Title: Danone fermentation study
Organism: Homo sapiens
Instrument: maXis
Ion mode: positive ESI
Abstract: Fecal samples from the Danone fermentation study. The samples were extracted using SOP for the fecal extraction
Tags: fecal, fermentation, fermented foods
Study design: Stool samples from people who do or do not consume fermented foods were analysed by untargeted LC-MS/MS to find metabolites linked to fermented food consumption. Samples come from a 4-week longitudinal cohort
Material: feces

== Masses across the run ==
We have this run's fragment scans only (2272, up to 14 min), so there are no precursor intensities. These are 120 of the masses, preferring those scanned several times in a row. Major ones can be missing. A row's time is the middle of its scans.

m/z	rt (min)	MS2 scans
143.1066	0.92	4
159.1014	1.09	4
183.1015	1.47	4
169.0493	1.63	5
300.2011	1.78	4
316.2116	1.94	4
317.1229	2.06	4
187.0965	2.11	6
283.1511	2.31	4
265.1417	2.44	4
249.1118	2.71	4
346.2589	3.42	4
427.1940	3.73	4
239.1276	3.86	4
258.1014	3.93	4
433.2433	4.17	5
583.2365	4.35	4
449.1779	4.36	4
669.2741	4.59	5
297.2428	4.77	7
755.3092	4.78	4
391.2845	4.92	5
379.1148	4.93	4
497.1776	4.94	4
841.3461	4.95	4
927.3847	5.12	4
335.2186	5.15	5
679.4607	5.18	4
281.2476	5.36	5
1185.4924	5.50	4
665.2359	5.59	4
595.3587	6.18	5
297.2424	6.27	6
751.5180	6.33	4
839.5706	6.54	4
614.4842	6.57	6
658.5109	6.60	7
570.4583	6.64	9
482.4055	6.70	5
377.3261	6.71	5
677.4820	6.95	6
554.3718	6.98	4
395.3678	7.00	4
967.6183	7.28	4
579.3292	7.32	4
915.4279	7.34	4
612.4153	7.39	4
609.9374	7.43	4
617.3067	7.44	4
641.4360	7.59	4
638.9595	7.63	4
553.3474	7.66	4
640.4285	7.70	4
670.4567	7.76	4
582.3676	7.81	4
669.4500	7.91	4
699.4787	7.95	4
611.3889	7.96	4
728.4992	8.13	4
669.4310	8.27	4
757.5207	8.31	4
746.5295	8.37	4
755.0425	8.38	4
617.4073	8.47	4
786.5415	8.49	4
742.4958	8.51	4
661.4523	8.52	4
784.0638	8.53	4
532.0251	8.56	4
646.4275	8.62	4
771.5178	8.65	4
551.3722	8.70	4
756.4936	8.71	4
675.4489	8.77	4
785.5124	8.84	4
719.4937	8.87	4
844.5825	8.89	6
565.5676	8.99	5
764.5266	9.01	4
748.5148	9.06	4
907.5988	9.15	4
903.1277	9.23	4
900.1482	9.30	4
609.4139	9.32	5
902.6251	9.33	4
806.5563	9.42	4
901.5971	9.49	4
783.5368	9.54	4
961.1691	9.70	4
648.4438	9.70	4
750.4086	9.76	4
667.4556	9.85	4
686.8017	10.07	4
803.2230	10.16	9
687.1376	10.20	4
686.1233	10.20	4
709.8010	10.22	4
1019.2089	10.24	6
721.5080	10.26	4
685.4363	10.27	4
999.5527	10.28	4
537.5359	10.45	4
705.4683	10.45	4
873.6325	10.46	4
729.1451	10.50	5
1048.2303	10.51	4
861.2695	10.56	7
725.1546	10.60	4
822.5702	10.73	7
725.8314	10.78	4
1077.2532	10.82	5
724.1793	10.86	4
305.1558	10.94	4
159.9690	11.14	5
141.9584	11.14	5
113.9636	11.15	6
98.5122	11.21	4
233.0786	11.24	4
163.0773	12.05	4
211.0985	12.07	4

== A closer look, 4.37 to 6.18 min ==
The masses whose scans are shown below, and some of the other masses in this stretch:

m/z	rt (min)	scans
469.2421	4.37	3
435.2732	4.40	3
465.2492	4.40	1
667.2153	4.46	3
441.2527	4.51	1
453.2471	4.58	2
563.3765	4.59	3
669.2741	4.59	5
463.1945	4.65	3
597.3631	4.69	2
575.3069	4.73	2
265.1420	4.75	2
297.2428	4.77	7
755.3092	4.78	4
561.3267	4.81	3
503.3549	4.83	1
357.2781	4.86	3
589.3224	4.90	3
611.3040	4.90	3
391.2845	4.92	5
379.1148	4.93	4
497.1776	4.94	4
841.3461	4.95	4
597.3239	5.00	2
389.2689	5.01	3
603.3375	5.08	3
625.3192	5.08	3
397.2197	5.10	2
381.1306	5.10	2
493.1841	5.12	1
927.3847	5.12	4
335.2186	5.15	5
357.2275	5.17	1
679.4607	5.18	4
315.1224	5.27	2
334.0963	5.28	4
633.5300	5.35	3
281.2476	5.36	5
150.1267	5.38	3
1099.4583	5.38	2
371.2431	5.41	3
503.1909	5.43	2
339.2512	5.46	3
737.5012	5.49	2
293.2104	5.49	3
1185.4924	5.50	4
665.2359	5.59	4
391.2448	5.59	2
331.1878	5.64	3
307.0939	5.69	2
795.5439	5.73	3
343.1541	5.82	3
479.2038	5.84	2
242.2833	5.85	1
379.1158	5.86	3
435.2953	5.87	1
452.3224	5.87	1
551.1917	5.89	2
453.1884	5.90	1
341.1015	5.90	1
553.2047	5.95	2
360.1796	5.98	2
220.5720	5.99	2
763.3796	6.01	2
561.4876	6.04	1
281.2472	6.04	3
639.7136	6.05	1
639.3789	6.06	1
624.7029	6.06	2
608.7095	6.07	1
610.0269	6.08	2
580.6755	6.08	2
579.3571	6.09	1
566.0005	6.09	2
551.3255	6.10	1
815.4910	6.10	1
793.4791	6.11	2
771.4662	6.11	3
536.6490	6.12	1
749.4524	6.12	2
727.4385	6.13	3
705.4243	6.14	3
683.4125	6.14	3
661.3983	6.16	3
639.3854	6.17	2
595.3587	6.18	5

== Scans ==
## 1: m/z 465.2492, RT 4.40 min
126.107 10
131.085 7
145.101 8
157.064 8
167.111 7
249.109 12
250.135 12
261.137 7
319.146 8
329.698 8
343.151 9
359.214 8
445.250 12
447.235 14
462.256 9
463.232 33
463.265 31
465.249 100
Low-mass fragments fit 145.101 C11H13+, 131.085 C10H11+. No formula scored well. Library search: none.

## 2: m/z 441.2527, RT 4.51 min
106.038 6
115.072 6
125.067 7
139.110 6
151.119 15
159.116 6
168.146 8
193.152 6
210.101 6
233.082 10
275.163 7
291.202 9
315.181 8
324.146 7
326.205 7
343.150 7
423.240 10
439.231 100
Low-mass fragments fit 159.116 C12H15+. No formula scored well. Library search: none.

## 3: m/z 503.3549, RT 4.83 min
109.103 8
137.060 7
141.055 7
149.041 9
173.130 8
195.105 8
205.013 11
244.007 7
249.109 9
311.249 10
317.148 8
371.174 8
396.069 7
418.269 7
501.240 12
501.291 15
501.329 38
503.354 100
Low-mass fragments fit 141.055 C7H9O3+, 137.060 C8H9O2+. No formula scored well. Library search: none.

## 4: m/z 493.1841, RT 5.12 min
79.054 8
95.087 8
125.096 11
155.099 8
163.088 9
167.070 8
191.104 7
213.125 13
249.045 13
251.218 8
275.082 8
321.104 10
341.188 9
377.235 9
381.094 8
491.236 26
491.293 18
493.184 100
Low-mass fragments fit 79.054 C6H7+. No formula scored well. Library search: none.

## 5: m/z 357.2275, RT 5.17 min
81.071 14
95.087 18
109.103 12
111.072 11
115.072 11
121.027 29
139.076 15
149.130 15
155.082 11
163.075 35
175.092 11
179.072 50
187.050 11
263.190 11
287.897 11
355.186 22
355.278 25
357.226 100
Best ion formula, uncertain: C19H33O6+. The call may need more than this one scan.

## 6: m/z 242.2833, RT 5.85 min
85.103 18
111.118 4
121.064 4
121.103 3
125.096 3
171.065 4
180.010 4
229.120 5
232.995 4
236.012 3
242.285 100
Best ion formula, uncertain: C16H36N+.

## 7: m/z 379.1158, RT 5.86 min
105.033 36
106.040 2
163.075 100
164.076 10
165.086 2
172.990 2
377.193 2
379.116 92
Best ion formula, uncertain: C20H20NaO6+. This scan alone may not settle the call. (p = 0.81).
Assigned peaks:
- 105.033: C7H5O+
- 163.075: C10H11O2+
- 379.116: C20H20NaO6+ precursor

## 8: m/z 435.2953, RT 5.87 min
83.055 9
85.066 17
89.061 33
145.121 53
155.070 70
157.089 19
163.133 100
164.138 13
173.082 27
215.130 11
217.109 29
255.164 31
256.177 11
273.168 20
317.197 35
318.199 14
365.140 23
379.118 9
[M+H]+ of C22H42O8; a weak lead is Bis[2-(2-butoxyethoxy)ethyl] hexandioate, CCCCOCCOCCOC(=O)CCCCC(=O)OCCOCCOCCCC or something close to it. This scan alone may not settle the call. (p = 0.54).
Assigned peaks:
- 85.066: C5H9O+
- 145.121: C8H17O2+
- 155.070: C8H11O3+
- 163.133: C8H19O3+
- 173.082: C8H13O4+
- 317.197: C16H29O6+ (loss of C6H14O2)
Candidates for C22H42O8 [M+H]+, with the chance of each:
- 29% Bis[2-(2-butoxyethoxy)ethyl] hexandioate, CCCCOCCOCCOC(=O)CCCCC(=O)OCCOCCOCCCC
- 10% CCCCCCCCCCCC(=O)OCC(O)C1OCC(OCCO)C1OCCO
- 5% CCCCOCCOCCOC(=O)CCCC(CCOCCOCCCC)C(=O)O
- 3% bis[2-(2-butoxyethoxy)ethyl] 2-methylpentanedioate, CCCCOCCOCCOC(=O)CCC(C)C(=O)OCCOCCOCCCC
- 3% bis[2-(2-butoxyethoxy)ethyl] 2,3-dimethylbutanedioate, CCCCOCCOCCOC(=O)C(C)C(C)C(=O)OCCOCCOCCCC
- 50% other

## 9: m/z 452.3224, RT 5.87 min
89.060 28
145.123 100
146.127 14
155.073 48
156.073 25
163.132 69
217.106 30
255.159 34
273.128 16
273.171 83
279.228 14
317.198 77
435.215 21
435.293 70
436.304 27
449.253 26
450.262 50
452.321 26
Comes out with scan 8, and the two masses fit one molecule, C22H42O8, as [M+H]+ there and [M+NH4]+ here. So this ion is probably C22H46NO8+.

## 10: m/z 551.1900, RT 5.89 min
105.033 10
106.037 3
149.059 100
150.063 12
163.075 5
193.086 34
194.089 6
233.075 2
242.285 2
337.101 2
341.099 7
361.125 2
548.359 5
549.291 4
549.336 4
Ion C30H31O10+, likely [M+H]+ of C30H30O10; structure open. This scan alone may not settle the call. (p = 0.77).
Assigned peaks:
- 105.033: C7H5O+
- 149.059: C9H9O2+
- 163.075: C10H11O2+
- 193.086: C11H13O3+
Candidates for C30H30O10 [M+H]+, with the chance of each:
- 14% O=C(OCCOCCOC(=O)c1ccccc1C(=O)OCCOCCOC(=O)c1ccccc1)c1ccccc1 (in silico)
- 86% other

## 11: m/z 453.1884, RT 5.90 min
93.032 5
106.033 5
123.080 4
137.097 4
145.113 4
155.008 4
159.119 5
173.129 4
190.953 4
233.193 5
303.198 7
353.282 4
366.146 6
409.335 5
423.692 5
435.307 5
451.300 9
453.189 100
Best ion formula, uncertain: C24H30NaO7+.

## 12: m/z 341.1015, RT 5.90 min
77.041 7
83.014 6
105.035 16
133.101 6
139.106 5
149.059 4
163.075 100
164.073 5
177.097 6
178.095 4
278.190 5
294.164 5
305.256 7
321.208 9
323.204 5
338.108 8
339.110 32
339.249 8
Best ion formula, uncertain: C19H17O6+. (p = 0.69).
Assigned peaks:
- 149.059: C9H9O2+ (loss of C10H8O4)
- 163.075: C10H11O2+ (loss of C9H6O4)

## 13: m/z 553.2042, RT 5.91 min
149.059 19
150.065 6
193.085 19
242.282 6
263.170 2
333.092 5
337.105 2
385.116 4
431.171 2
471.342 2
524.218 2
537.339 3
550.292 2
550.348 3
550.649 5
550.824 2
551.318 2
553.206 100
Best ion formula, uncertain: C28H34NaO10+. (p = 0.83).
Assigned peaks:
- 149.059: C9H9O2+
- 193.085: C11H13O3+
- 333.092: C15H18NaO7+
- 431.171: C23H27O8+ (loss of C5H7NaO2)
- 553.206: C28H34NaO10+ precursor
Candidates for C28H34O10 [M+Na]+, with the chance of each:
- 38% bis[2-(2-benzoyloxyethoxy)ethyl] hexanedioate, O=C(CCCCC(=O)OCCOCCOC(=O)c1ccccc1)OCCOCCOC(=O)c1ccccc1
- 62% other

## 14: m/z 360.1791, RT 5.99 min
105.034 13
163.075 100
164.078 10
Tentatively Di(propylene glycol) dibenzoate, CC(COCC(C)OC(=O)c1ccccc1)OC(=O)c1ccccc1 (C20H22O5, [M+NH4]+). (p = 0.51). Likely class: Benzene and substituted derivatives.
Assigned peaks:
- 105.034: C7H5O+
- 163.075: C10H11O2+ (loss of C10H15NO3)
Candidates for C20H22O5 [M+NH4]+, with the chance of each:
- 51% Di(propylene glycol) dibenzoate, CC(COCC(C)OC(=O)c1ccccc1)OC(=O)c1ccccc1
- 14% 2-(2-benzoyloxypropoxy)propyl benzoate, CC(COC(=O)c1ccccc1)OCC(C)OC(=O)c1ccccc1
- 6% 2-(1-benzoyloxypropan-2-yloxy)propyl benzoate, CC(COC(=O)c1ccccc1)OC(C)COC(=O)c1ccccc1
- 4% 3-(3-benzoyloxypropoxy)propyl benzoate, O=C(OCCCOCCCOC(=O)c1ccccc1)c1ccccc1
- 25% other

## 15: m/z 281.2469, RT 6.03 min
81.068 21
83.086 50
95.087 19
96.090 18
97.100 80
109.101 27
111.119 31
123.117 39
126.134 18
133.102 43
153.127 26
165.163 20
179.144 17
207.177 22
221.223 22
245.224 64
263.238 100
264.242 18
Composition C18H33O2+; not identified further. This scan alone may not settle the call.

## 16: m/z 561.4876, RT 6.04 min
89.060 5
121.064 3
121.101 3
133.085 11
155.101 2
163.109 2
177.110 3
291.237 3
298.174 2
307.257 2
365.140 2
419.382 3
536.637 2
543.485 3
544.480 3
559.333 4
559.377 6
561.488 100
Best ion formula, uncertain: C36H65O4+.

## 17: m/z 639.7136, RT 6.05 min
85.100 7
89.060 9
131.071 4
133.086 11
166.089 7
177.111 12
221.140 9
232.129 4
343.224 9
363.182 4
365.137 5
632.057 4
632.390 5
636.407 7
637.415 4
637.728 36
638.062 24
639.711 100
Low-mass fragments fit 89.060 C4H9O2+, 85.100 C6H13+. Possible markers: 89.060 (polyethylene glycol unit). No formula scored well. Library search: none.

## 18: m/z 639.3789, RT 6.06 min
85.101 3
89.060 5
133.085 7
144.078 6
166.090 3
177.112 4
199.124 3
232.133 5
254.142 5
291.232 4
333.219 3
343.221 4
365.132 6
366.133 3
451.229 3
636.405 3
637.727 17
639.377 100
Low-mass fragments fit 89.060 C4H9O2+, 85.101 C6H13+. Possible markers: 89.060 (polyethylene glycol unit). No formula scored well. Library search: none.

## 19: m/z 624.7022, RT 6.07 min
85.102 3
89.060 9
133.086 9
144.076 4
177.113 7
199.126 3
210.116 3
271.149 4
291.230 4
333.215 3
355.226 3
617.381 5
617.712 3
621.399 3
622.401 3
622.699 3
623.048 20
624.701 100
Low-mass fragments fit 144.076 C5H10N3O2+, 89.060 C4H9O2+, 85.102 C6H13+. Possible markers: 89.060 (polyethylene glycol unit). No formula scored well. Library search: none.

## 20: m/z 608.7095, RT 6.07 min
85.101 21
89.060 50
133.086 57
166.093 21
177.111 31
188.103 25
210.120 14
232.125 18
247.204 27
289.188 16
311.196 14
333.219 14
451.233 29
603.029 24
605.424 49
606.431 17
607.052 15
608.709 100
Low-mass fragments fit 89.060 C4H9O2+, 85.101 C6H13+. Possible markers: 89.060 (polyethylene glycol unit). No formula scored well. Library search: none.

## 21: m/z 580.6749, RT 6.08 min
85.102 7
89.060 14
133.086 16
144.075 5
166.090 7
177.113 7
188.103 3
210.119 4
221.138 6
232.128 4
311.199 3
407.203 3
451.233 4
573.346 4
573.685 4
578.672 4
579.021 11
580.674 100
Low-mass fragments fit 89.060 C4H9O2+, 85.102 C6H13+. Possible markers: 89.060 (polyethylene glycol unit). No formula scored well. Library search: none.

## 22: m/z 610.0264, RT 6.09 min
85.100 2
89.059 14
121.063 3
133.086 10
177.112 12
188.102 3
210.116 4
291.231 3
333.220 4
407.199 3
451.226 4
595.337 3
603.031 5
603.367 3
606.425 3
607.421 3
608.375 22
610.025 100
Low-mass fragments fit 89.059 C4H9O2+. Possible markers: 89.059 (polyethylene glycol unit). No formula scored well. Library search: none.

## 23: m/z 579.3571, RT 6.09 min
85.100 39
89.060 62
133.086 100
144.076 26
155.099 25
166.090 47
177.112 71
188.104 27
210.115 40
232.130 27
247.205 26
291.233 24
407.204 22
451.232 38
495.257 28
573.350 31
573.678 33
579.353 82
Low-mass fragments fit 144.076 C5H10N3O2+, 89.060 C4H9O2+, 85.100 C6H13+. Possible markers: 89.060 (polyethylene glycol unit). No formula scored well. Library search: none.

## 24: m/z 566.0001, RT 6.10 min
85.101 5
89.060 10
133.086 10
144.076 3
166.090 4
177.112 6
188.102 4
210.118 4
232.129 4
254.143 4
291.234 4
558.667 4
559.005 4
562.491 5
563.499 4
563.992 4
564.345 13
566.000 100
Low-mass fragments fit 144.076 C5H10N3O2+, 133.086 C6H13O3+, 89.060 C4H9O2+, 85.101 C6H13+. Possible markers: 133.086 (polyethylene glycol unit), 89.060 (polyethylene glycol unit). No formula scored well. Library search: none.

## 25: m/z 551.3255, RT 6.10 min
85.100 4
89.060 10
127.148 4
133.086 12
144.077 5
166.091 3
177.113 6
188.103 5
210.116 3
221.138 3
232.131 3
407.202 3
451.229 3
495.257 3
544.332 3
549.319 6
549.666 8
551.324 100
Low-mass fragments fit 127.148 C9H19+, 89.060 C4H9O2+. Possible markers: 89.060 (polyethylene glycol unit). No formula scored well. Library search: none.

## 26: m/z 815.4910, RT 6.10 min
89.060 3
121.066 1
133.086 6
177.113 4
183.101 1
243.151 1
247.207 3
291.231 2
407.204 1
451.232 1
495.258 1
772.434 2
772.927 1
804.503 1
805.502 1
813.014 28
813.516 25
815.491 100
Low-mass fragments fit 133.086 C6H13O3+, 89.060 C4H9O2+. Possible markers: 133.086 (polyethylene glycol unit). No formula scored well. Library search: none.

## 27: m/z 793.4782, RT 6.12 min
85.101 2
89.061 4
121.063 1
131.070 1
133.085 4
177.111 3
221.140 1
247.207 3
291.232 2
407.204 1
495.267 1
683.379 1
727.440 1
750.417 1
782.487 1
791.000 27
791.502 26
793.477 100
Low-mass fragments fit 89.061 C4H9O2+, 85.101 C6H13+. Possible markers: 89.061 (polyethylene glycol unit). No formula scored well. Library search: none.

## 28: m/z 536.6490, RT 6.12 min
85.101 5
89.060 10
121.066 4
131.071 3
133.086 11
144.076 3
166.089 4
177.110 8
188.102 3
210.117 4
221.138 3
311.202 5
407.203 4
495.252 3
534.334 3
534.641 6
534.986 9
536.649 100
Low-mass fragments fit 144.076 C5H10N3O2+, 89.060 C4H9O2+, 85.101 C6H13+. Possible markers: 89.060 (polyethylene glycol unit). No formula scored well. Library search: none.

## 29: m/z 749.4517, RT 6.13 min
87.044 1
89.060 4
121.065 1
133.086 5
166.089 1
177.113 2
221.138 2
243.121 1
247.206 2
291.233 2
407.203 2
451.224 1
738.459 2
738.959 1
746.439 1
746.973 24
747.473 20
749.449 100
Low-mass fragments fit 133.086 C6H13O3+, 89.060 C4H9O2+. Possible markers: 133.086 (polyethylene glycol unit), 89.060 (polyethylene glycol unit). No formula scored well. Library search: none.

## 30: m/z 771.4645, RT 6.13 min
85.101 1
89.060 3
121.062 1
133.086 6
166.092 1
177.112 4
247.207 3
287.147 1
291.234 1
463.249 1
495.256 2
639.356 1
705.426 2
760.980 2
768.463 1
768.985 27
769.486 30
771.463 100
Low-mass fragments fit 133.086 C6H13O3+, 89.060 C4H9O2+. Possible markers: 133.086 (polyethylene glycol unit). No formula scored well. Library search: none.

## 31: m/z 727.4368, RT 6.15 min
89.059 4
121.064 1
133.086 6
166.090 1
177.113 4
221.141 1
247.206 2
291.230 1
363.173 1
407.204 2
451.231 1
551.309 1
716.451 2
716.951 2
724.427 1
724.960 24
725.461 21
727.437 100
Low-mass fragments fit 133.086 C6H13O3+, 89.059 C4H9O2+. Possible markers: 133.086 (polyethylene glycol unit), 89.059 (polyethylene glycol unit). No formula scored well. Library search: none.

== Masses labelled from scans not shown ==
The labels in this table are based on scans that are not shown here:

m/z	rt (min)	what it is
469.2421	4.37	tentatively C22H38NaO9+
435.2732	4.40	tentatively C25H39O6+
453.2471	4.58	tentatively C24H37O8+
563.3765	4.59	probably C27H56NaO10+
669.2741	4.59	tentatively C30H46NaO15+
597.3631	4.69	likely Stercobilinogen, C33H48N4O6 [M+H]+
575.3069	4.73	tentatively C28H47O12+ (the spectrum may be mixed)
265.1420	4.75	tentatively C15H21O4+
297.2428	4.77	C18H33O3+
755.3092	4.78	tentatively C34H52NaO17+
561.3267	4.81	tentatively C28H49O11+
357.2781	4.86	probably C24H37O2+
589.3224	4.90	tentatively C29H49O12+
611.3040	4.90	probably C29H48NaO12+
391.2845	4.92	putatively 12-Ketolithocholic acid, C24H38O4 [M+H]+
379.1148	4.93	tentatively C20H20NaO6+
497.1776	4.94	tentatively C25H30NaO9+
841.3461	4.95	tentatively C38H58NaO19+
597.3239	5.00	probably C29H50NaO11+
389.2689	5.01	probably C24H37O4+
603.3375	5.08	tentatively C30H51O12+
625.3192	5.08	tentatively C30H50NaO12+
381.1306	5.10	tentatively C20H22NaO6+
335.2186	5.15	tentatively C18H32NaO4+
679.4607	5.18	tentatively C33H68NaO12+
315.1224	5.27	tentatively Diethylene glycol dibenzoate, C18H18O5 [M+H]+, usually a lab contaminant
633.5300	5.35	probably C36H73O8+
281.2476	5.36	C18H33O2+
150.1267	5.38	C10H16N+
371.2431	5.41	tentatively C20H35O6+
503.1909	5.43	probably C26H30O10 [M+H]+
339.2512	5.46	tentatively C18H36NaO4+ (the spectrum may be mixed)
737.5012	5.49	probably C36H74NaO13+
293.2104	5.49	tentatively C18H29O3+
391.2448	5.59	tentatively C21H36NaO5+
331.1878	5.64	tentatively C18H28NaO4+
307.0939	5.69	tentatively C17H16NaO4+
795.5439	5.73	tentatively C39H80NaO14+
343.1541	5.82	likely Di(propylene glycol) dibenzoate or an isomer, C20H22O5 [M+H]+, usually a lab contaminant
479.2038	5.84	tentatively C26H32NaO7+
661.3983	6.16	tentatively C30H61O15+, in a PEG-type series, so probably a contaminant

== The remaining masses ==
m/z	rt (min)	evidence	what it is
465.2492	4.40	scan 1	not assigned
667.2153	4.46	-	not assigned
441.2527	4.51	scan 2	not assigned
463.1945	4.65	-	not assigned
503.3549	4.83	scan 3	not assigned
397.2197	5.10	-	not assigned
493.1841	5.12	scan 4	not assigned
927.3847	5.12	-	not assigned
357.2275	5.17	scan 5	tentatively C19H33O6+
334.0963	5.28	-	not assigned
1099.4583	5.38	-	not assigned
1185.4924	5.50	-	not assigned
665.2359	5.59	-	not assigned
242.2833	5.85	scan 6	tentatively C16H36N+
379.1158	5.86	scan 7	tentatively C20H20NaO6+
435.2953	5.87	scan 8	tentatively Bis[2-(2-butoxyethoxy)ethyl] hexandioate or an isomer, C22H42O8 [M+H]+, usually a lab contaminant
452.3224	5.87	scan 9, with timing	probably [M+NH4]+ of the molecule that gives 435.2953 (tentatively Bis[2-(2-butoxyethoxy)ethyl] hexandioate or an isomer), usually a lab contaminant
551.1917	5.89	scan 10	probably C30H30O10 [M+H]+
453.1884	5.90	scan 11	tentatively C24H30NaO7+
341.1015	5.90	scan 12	tentatively C19H17O6+
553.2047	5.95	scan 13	tentatively C28H34NaO10+
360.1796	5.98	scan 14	tentatively Di(propylene glycol) dibenzoate, C20H22O5 [M+NH4]+, usually a lab contaminant
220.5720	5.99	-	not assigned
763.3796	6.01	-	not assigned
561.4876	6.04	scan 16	tentatively C36H65O4+
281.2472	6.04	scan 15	probably C18H33O2+
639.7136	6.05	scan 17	not assigned
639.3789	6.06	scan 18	not assigned
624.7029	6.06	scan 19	not assigned
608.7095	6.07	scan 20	not assigned
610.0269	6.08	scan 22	not assigned
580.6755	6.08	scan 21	not assigned
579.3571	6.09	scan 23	not assigned
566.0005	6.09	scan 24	not assigned
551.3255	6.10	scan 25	not assigned
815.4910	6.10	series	probably an ethoxylated polymer, one of a series with steps of C2H4O
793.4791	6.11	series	probably an ethoxylated polymer, one of a series with steps of C2H4O
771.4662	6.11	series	probably an ethoxylated polymer, one of a series with steps of C2H4O
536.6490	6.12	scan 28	not assigned
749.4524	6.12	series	probably an ethoxylated polymer, one of a series with steps of C2H4O
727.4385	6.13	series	probably an ethoxylated polymer, one of a series with steps of C2H4O
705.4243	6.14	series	probably an ethoxylated polymer, one of a series with steps of C2H4O
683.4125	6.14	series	probably an ethoxylated polymer, one of a series with steps of C2H4O
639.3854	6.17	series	probably an ethoxylated polymer, one of a series with steps of C2H4O
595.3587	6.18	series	probably an ethoxylated polymer, one of a series with steps of C2H4O

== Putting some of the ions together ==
- At 5.87 min, 2 masses probably come from one molecule, tentatively Bis[2-(2-butoxyethoxy)ethyl] hexandioate or an isomer (C22H42O8), usually a lab contaminant: 435.2953 [M+H]+ and 452.3224 [M+NH4]+.